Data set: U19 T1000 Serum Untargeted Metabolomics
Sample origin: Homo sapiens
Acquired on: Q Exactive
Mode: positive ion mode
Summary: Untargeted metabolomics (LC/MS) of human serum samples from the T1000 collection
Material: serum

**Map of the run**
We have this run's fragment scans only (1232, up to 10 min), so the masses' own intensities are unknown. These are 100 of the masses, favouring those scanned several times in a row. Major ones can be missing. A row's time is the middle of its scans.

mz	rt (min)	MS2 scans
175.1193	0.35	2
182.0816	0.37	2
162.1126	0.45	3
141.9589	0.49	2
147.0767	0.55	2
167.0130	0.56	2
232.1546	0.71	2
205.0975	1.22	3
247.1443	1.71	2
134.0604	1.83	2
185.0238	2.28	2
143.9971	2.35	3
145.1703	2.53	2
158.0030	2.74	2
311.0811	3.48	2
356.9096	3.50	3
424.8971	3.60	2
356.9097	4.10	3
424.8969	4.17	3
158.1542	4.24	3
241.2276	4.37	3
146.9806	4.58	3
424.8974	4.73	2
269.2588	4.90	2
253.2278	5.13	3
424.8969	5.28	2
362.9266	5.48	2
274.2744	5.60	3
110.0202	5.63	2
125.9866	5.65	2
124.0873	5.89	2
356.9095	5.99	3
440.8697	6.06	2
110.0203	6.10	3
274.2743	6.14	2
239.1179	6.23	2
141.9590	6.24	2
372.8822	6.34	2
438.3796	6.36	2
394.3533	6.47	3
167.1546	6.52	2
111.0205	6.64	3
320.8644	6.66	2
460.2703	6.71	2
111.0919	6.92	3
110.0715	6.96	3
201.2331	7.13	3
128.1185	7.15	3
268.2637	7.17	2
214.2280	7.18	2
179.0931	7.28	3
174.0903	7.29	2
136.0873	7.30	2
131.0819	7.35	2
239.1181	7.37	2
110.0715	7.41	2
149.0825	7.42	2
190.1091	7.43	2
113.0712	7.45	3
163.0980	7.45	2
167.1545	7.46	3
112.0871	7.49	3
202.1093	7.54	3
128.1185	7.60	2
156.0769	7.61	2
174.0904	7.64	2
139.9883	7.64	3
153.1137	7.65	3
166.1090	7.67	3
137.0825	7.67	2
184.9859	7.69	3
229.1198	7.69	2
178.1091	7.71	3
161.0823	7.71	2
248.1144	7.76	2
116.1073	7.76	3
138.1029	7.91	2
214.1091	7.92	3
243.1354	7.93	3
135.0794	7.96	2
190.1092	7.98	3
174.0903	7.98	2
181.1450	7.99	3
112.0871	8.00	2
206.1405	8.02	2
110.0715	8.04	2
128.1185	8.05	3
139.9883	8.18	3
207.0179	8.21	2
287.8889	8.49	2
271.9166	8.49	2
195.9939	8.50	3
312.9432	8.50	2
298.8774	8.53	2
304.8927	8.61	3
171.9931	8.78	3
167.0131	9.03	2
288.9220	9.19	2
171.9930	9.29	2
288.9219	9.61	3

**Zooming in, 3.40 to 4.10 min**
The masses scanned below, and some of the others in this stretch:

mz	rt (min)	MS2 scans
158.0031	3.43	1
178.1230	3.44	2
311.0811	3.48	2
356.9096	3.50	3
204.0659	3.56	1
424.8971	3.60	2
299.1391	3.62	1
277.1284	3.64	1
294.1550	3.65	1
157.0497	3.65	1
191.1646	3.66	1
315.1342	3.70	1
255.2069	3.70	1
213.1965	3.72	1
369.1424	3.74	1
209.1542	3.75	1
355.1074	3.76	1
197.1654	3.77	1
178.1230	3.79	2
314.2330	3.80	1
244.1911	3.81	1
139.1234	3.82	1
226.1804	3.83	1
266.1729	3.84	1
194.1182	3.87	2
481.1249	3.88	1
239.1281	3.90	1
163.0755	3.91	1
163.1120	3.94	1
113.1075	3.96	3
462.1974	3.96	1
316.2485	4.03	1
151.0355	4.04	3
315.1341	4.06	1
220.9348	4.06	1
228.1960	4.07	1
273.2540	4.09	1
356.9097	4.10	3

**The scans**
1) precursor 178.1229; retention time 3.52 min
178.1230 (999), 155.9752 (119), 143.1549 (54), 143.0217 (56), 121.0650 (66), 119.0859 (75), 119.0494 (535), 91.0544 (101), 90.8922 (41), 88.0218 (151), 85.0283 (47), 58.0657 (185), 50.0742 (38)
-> Composition C11H16NO+; not identified further. Estimated probability 1.00.
Assigned peaks:
  m/z 178.1230 C11H16NO+ (precursor)
  m/z 121.0650 C8H9O+ (loss of C3H7N)
  m/z 119.0859 C9H11+ (loss of C2H5NO)
  m/z 119.0494 C8H7O+ (loss of C3H9N)
  m/z 91.0544 C7H7+ (loss of C4H9NO)
  m/z 58.0657 C3H8N+
Structure candidates for C11H16NO [M]+, most likely first:
  trimethyl(phenacyl)azanium, C[N+](C)(C)CC(=O)c1ccccc1 (25%)
  (2-formylphenyl)methyl-trimethylazanium, C[N+](C)(C)Cc1ccccc1C=O (11%)
  trimethyl-(4-methylbenzoyl)azanium, Cc1ccc(C(=O)[N+](C)(C)C)cc1 (5%)
  not listed (59%)

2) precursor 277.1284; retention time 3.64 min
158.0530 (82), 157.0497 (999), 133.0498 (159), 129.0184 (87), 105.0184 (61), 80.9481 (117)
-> C12H20O7, seen as [M+H]+. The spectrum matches Triethyl citrate, CCOC(=O)CC(O)(CC(=O)OCC)C(=O)OCC (MSI level 2). (Carboxylic acids and derivatives).
Assigned peaks:
  m/z 157.0497 C7H9O4+
  m/z 133.0498 C5H9O4+
  m/z 129.0184 C5H5O4+
  m/z 105.0184 C3H5O4+

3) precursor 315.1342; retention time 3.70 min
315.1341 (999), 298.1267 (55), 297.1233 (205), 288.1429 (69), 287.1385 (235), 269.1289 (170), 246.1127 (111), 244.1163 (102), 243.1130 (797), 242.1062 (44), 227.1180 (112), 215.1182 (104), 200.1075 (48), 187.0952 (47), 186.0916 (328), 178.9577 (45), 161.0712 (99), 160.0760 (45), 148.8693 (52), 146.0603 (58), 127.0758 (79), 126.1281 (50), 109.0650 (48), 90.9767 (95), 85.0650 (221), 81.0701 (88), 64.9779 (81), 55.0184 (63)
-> Composition C17H19N2O4+; not identified further. Estimated probability 0.98.
Assigned peaks:
  m/z 315.1341 C17H19N2O4+ (precursor)
  m/z 297.1233 C17H17N2O3+ (loss of H2O)
  m/z 287.1385 C16H19N2O3+ (loss of CO)
  m/z 269.1289 C16H17N2O2+ (loss of CH2O2)
  m/z 246.1127 C14H16NO3+ (loss of C3H3NO)
  m/z 243.1130 C14H15N2O2+ (loss of C3H4O2)
  m/z 227.1180 C14H15N2O+ (loss of C3H4O3)
  m/z 215.1182 C13H15N2O+
  m/z 200.1075 C13H14NO+
  m/z 186.0916 C12H12NO+
  m/z 161.0712 C9H9N2O+
  m/z 160.0760 C10H10NO+
  m/z 146.0603 C9H8NO+
  m/z 127.0758 C7H11O2+
  m/z 109.0650 C7H9O+
  m/z 85.0650 C5H9O+
  m/z 81.0701 C6H9+
  m/z 55.0184 C3H3O+

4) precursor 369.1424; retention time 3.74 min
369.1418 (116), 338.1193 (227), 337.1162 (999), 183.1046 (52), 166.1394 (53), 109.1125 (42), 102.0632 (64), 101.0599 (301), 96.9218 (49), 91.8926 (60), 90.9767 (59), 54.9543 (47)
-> C18H22N2NaO5+; most likely C18H22N2O5 as [M+Na]+. No structure assigned. Another ion of the same compound would help confirm this. Estimated probability 0.92.
Assigned peaks:
  m/z 369.1418 C18H22N2NaO5+ (precursor)
  m/z 337.1162 C17H18N2NaO4+ (loss of CH4O)
  m/z 101.0599 C5H9O2+

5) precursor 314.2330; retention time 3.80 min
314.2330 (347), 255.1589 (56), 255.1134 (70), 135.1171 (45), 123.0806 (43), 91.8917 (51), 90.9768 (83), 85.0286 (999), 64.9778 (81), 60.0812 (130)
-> Fragments are those of a acylcarnitine. Mass fits CAR 10:1, C17H31NO4, as [M+H]+. Double-bond position and branching are not determined.
Assigned peaks:
  m/z 314.2330 C17H32NO4+ (precursor)
  m/z 255.1589 C14H23O4+ (loss of C3H9N)
  m/z 135.1171 C10H15+
  m/z 123.0806 C8H11O+
  m/z 85.0286 C4H5O2+
  m/z 60.0812 C3H10N+

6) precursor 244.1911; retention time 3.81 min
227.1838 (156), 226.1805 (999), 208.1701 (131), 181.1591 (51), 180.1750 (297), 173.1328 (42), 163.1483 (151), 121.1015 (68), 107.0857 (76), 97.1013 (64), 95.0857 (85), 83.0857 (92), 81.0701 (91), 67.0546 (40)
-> C13H26NO3+; most likely C13H25NO3 as [M+H]+. No structure assigned. Estimated probability 0.98. Likely class: Fatty Acyls.
Assigned peaks:
  m/z 226.1805 C13H24NO2+ (loss of H2O)
  m/z 208.1701 C13H22NO+ (loss of 2 H2O)
  m/z 181.1591 C12H21O+ (loss of CH5NO2)
  m/z 180.1750 C12H22N+ (loss of CH2O2 + H2O)
  m/z 173.1328 C13H17+
  m/z 163.1483 C12H19+
  m/z 121.1015 C9H13+
  m/z 107.0857 C8H11+
  m/z 97.1013 C7H13+
  m/z 95.0857 C7H11+
  m/z 83.0857 C6H11+
  m/z 81.0701 C6H9+
  m/z 67.0546 C5H7+
Structure candidates for C13H25NO3 [M+H]+, most likely first:
  13-amino-13-oxotridecanoic acid, NC(=O)CCCCCCCCCCCC(=O)O (in silico) (21%)
  not listed (79%)

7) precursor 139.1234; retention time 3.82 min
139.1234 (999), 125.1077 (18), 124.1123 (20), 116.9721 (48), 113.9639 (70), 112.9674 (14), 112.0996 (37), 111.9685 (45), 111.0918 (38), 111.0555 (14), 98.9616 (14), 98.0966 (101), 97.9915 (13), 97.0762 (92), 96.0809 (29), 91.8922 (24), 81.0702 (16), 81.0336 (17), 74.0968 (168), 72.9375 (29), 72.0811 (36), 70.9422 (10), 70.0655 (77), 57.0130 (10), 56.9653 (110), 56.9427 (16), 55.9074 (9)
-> Tentative composition C8H15N2+. The call may need more than this one scan. Estimated probability 0.73.
Assigned peaks:
  m/z 139.1234 C8H15N2+ (precursor)
  m/z 125.1077 C7H13N2+ (loss of CH2)
  m/z 111.0918 C6H11N2+ (loss of C2H4)
  m/z 98.0966 C6H12N+ (loss of C2H3N)
  m/z 97.0762 C5H9N2+ (loss of C3H6)
  m/z 96.0809 C6H10N+ (loss of C2H5N)
  m/z 81.0702 C6H9+ (loss of C2H6N2)
  m/z 74.0968 C4H12N+ (loss of C4H3N)
  m/z 72.0811 C4H10N+ (loss of C4H5N)
  m/z 70.0655 C4H8N+ (loss of C4H7N)

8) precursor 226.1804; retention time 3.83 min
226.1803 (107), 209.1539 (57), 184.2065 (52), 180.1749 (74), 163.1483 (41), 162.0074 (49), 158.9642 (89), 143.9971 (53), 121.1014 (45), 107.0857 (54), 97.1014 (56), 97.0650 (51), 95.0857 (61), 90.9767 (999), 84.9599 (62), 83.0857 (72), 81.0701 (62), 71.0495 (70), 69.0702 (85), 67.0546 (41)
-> Tentative composition C13H24NO2+. Some main peaks are unassigned, so the spectrum may be mixed.

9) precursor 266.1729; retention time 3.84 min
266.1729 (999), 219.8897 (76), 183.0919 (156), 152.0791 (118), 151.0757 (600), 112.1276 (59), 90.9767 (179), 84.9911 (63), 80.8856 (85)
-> Appears at about the same time as scan 6, and together they fit one molecule, C13H25NO3, as [M+H]+ there and [M+Na]+ here. So this ion is probably C13H25NNaO3+.

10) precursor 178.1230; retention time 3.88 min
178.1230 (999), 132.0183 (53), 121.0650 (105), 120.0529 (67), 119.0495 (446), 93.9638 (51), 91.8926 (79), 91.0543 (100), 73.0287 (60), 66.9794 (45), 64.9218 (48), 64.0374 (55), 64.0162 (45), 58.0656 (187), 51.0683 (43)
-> Composition C11H16NO+; not identified further. A better scan would help confirm this. Estimated probability 0.97.
Assigned peaks:
  m/z 178.1230 C11H16NO+ (precursor)
  m/z 121.0650 C8H9O+ (loss of C3H7N)
  m/z 119.0495 C8H7O+ (loss of C3H9N)
  m/z 91.0543 C7H7+ (loss of C4H9NO)
  m/z 58.0656 C3H8N+
Structure candidates for C11H16NO [M]+, most likely first:
  (2-formylphenyl)methyl-trimethylazanium, C[N+](C)(C)Cc1ccccc1C=O (17%)
  [(E)-2-(4-hydroxyphenyl)ethenyl]-trimethylazanium, C[N+](C)(C)C=Cc1ccc(O)cc1 (8%)
  (3-formylphenyl)methyl-trimethylazanium, C[N+](C)(C)Cc1cccc(C=O)c1 (4%)
  trimethyl(phenacyl)azanium, C[N+](C)(C)CC(=O)c1ccccc1 (4%)
  not listed (67%)

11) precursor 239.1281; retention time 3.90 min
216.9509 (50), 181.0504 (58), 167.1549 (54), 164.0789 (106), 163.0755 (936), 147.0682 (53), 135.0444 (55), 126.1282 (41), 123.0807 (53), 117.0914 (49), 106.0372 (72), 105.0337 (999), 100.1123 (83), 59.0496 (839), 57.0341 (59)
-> C13H19O4+; most likely C13H18O4 as [M+H]+. No structure assigned. Estimated probability 0.97. Likely class: Benzene and substituted derivatives.
Assigned peaks:
  m/z 181.0504 C9H9O4+ (loss of C4H10)
  m/z 163.0755 C10H11O2+ (loss of C3H8O2)
  m/z 135.0444 C8H7O2+
  m/z 123.0807 C8H11O+
  m/z 117.0914 C6H13O2+
  m/z 105.0337 C7H5O+
  m/z 59.0496 C3H7O+
  m/z 57.0341 C3H5O+
Structure candidates for C13H18O4 [M+H]+, most likely first:
  1-(1-hydroxypropan-2-yloxy)propan-2-yl benzoate, CC(CO)OCC(C)OC(=O)c1ccccc1 (5%)
  3-(3-hydroxypropoxy)propyl benzoate, O=C(OCCCOCCCO)c1ccccc1 (4%)
  1-(2-hydroxypropoxy)propan-2-yl benzoate, CC(O)COCC(C)OC(=O)c1ccccc1 (3%)
  not listed (88%)

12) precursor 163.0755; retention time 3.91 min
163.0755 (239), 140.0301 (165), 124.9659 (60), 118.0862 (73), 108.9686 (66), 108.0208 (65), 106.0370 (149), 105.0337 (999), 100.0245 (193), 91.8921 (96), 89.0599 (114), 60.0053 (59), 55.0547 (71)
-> Composition C10H11O2+; not identified further. Estimated probability 1.00.
Assigned peaks:
  m/z 163.0755 C10H11O2+ (precursor)
  m/z 105.0337 C7H5O+ (loss of C3H6O)
  m/z 55.0547 C4H7+
Structure candidates for C10H10O2 [M+H]+, most likely first:
  Benzoylacetone, CC(=O)CC(=O)c1ccccc1 (23%)
  Allyl benzoate, C=CCOC(=O)c1ccccc1 (10%)
  not listed (67%)

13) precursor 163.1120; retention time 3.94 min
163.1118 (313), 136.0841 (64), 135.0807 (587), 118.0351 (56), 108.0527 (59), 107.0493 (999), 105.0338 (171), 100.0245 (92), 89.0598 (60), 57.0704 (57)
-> Composition C11H15O+; not identified further. Estimated probability 1.00.
Assigned peaks:
  m/z 163.1118 C11H15O+ (precursor)
  m/z 135.0807 C9H11O+ (loss of C2H4)
  m/z 107.0493 C7H7O+ (loss of C4H8)
  m/z 105.0338 C7H5O+ (loss of C4H10)
  m/z 57.0704 C4H9+
Structure candidates for C11H16O2 [M+H-H2O]+, most likely first:
  1-(4-ethoxyphenyl)propan-1-ol, CCOc1ccc(C(O)CC)cc1 (18%)
  not listed (82%)

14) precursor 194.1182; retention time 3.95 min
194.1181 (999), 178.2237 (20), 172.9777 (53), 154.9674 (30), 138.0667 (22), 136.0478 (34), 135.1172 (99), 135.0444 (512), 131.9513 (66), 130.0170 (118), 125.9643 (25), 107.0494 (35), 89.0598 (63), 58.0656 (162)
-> Tentative composition C11H16NO2+. Estimated probability 0.62.
Assigned peaks:
  m/z 194.1181 C11H16NO2+ (precursor)
  m/z 135.1172 C10H15+ (loss of CHNO2)
  m/z 135.0444 C8H7O2+ (loss of C3H9N)
  m/z 107.0494 C7H7O+ (loss of C4H9NO)
  m/z 58.0656 C3H8N+
Structure candidates, most likely first:
  (3-carboxyphenyl)methyl-trimethylazanium, C[N+](C)(C)Cc1cccc(C(=O)O)c1 as [M]+ (34%)
  (4-carboxyphenyl)methyl-trimethylazanium, C[N+](C)(C)Cc1ccc(C(=O)O)cc1 as [M]+ (12%)
  1,3-Benzodioxolylbutanamine, CCC(N)Cc1ccc2c(c1)OCO2 as [M+H]+ (5%)
  not listed (49%)

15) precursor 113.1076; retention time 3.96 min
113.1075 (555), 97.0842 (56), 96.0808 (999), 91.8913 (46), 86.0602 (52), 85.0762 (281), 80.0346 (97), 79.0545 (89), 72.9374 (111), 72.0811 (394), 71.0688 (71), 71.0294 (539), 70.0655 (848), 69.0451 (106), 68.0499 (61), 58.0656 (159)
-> Composition C6H13N2+; not identified further. Estimated probability 1.00.
Assigned peaks:
  m/z 113.1075 C6H13N2+ (precursor)
  m/z 96.0808 C6H10N+ (loss of NH3)
  m/z 85.0762 C4H9N2+ (loss of C2H4)
  m/z 72.0811 C4H10N+ (loss of C2H3N)
  m/z 70.0655 C4H8N+ (loss of C2H5N)
  m/z 69.0451 C3H5N2+ (loss of C3H8)
  m/z 68.0499 C4H6N+ (loss of C2H7N)
  m/z 58.0656 C3H8N+ (loss of C3H5N)

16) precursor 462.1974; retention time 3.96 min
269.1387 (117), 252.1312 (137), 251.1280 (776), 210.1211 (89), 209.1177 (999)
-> C20H32NO11+; most likely C20H28O11 as [M+NH4]+. No structure assigned. Estimated probability 0.99.
Assigned peaks:
  m/z 269.1387 C14H21O5+
  m/z 251.1280 C14H19O4+
  m/z 209.1177 C12H17O3+

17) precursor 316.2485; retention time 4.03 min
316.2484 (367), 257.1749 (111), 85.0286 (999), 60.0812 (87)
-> CAR 10:0, C17H33NO4, [M+H]+; acylcarnitine by its class-specific fragments.
Assigned peaks:
  m/z 316.2484 C17H34NO4+ (precursor)
  m/z 257.1749 C14H25O4+ (loss of C3H9N)
  m/z 85.0286 C4H5O2+
  m/z 60.0812 C3H10N+

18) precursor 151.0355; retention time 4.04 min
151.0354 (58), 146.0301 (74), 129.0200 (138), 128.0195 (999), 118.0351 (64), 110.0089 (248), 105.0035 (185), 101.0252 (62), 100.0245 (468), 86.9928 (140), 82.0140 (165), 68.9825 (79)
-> Probably not a sample metabolite as such: magnesium adduct ion, MgC5H7N2O2+. Estimated probability 0.79.

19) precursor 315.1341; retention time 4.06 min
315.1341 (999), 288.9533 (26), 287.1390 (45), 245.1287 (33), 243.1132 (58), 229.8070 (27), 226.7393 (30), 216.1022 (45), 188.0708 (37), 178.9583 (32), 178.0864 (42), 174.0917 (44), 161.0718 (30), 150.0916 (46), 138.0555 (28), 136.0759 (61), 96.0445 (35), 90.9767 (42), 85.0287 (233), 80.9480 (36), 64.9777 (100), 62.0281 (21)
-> Composition C17H19N2O4+; not identified further. A better scan would help confirm this. Estimated probability 0.94.
Assigned peaks:
  m/z 315.1341 C17H19N2O4+ (precursor)
  m/z 287.1390 C16H19N2O3+ (loss of CO)
  m/z 245.1287 C14H17N2O2+ (loss of C3H2O2)
  m/z 243.1132 C14H15N2O2+ (loss of C3H4O2)
  m/z 216.1022 C13H14NO2+ (loss of C4H5NO2)
  m/z 188.0708 C11H10NO2+
  m/z 178.0864 C10H12NO2+
  m/z 174.0917 C11H12NO+
  m/z 161.0718 C9H9N2O+
  m/z 150.0916 C9H12NO+
  m/z 138.0555 C7H8NO2+
  m/z 136.0759 C8H10NO+
  m/z 96.0445 C5H6NO+
  m/z 85.0287 C4H5O2+

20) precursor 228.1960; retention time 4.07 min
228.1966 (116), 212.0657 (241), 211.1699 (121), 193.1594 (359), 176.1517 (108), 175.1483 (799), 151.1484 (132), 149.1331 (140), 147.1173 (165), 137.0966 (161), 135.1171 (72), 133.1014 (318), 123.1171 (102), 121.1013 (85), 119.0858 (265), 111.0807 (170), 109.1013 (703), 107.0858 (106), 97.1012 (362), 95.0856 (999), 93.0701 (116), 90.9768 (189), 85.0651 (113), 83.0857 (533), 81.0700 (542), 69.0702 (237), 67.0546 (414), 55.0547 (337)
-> Composition C13H26NO2+; not identified further. Estimated probability 1.00. Likely class: Fatty Acyls.
Assigned peaks:
  m/z 228.1966 C13H26NO2+ (precursor)
  m/z 211.1699 C13H23O2+ (loss of NH3)
  m/z 193.1594 C13H21O+ (loss of H2O + NH3)
  m/z 175.1483 C13H19+ (loss of 2 H2O + NH3)
  m/z 151.1484 C11H19+ (loss of C2H7NO2)
  m/z 149.1331 C11H17+
  m/z 147.1173 C11H15+
  m/z 135.1171 C10H15+
  m/z 133.1014 C10H13+
  m/z 123.1171 C9H15+
  m/z 121.1013 C9H13+
  m/z 119.0858 C9H11+
  m/z 111.0807 C7H11O+
  m/z 109.1013 C8H13+
  m/z 107.0858 C8H11+
  m/z 97.1012 C7H13+
  m/z 95.0856 C7H11+
  m/z 93.0701 C7H9+
  m/z 85.0651 C5H9O+
  m/z 83.0857 C6H11+
  m/z 81.0700 C6H9+
  m/z 69.0702 C5H9+
  m/z 67.0546 C5H7+
  m/z 55.0547 C4H7+

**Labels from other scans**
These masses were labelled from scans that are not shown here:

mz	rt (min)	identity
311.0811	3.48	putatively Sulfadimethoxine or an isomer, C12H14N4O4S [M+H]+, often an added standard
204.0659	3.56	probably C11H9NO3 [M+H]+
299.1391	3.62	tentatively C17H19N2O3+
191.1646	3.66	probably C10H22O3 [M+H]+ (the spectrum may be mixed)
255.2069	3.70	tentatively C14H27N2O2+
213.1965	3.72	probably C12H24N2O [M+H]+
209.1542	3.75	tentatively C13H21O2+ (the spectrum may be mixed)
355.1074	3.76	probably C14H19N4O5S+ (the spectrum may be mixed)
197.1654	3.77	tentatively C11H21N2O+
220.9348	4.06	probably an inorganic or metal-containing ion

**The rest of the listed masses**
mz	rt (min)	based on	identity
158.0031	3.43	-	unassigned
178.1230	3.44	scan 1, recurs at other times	C11H16NO+ (perhaps background, or a peak's tail)
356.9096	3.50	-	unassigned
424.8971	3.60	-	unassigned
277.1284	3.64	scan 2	putatively Triethyl citrate, C12H20O7 [M+H]+, usually a lab contaminant
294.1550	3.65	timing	probably [M+NH4]+ of the molecule that gives 277.1284 (putatively Triethyl citrate), usually a lab contaminant
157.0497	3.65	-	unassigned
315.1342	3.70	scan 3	C17H19N2O4+
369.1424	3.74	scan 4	probably C18H22N2O5 [M+Na]+
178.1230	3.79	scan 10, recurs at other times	probably C11H16NO+ (perhaps background, or a peak's tail)
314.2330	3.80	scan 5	CAR 10:1, C17H31NO4 [M+H]+
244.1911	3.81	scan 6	probably C13H25NO3 [M+H]+
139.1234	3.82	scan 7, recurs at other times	tentatively C8H15N2+ (perhaps background, or a peak's tail)
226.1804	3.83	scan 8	tentatively C13H24NO2+ (the spectrum may be mixed)
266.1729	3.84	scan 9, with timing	probably [M+Na]+ of the molecule that gives 244.1911 (C13H25NO3)
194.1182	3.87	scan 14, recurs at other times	tentatively C11H16NO2+ (perhaps background, or a peak's tail)
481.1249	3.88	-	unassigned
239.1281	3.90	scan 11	probably C13H18O4 [M+H]+
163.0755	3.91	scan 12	C10H11O2+
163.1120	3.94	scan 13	C11H15O+
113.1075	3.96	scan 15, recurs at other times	C6H13N2+ (perhaps background, or a peak's tail)
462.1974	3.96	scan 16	probably C20H28O11 [M+NH4]+
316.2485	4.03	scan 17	CAR 10:0, C17H33NO4 [M+H]+
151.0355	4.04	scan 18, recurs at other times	probably a magnesium adduct ion (perhaps background, or a peak's tail)
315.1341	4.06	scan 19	probably C17H19N2O4+
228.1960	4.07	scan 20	C13H26NO2+
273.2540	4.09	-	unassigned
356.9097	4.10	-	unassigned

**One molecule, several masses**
- At 3.64 min, 2 masses probably come from one molecule, putatively Triethyl citrate (C12H20O7), usually a lab contaminant: 277.1284 [M+H]+ and 294.1550 [M+NH4]+.
- At 3.81 min, 2 masses probably come from one molecule, C13H25NO3: 244.1911 [M+H]+ and 266.1729 [M+Na]+.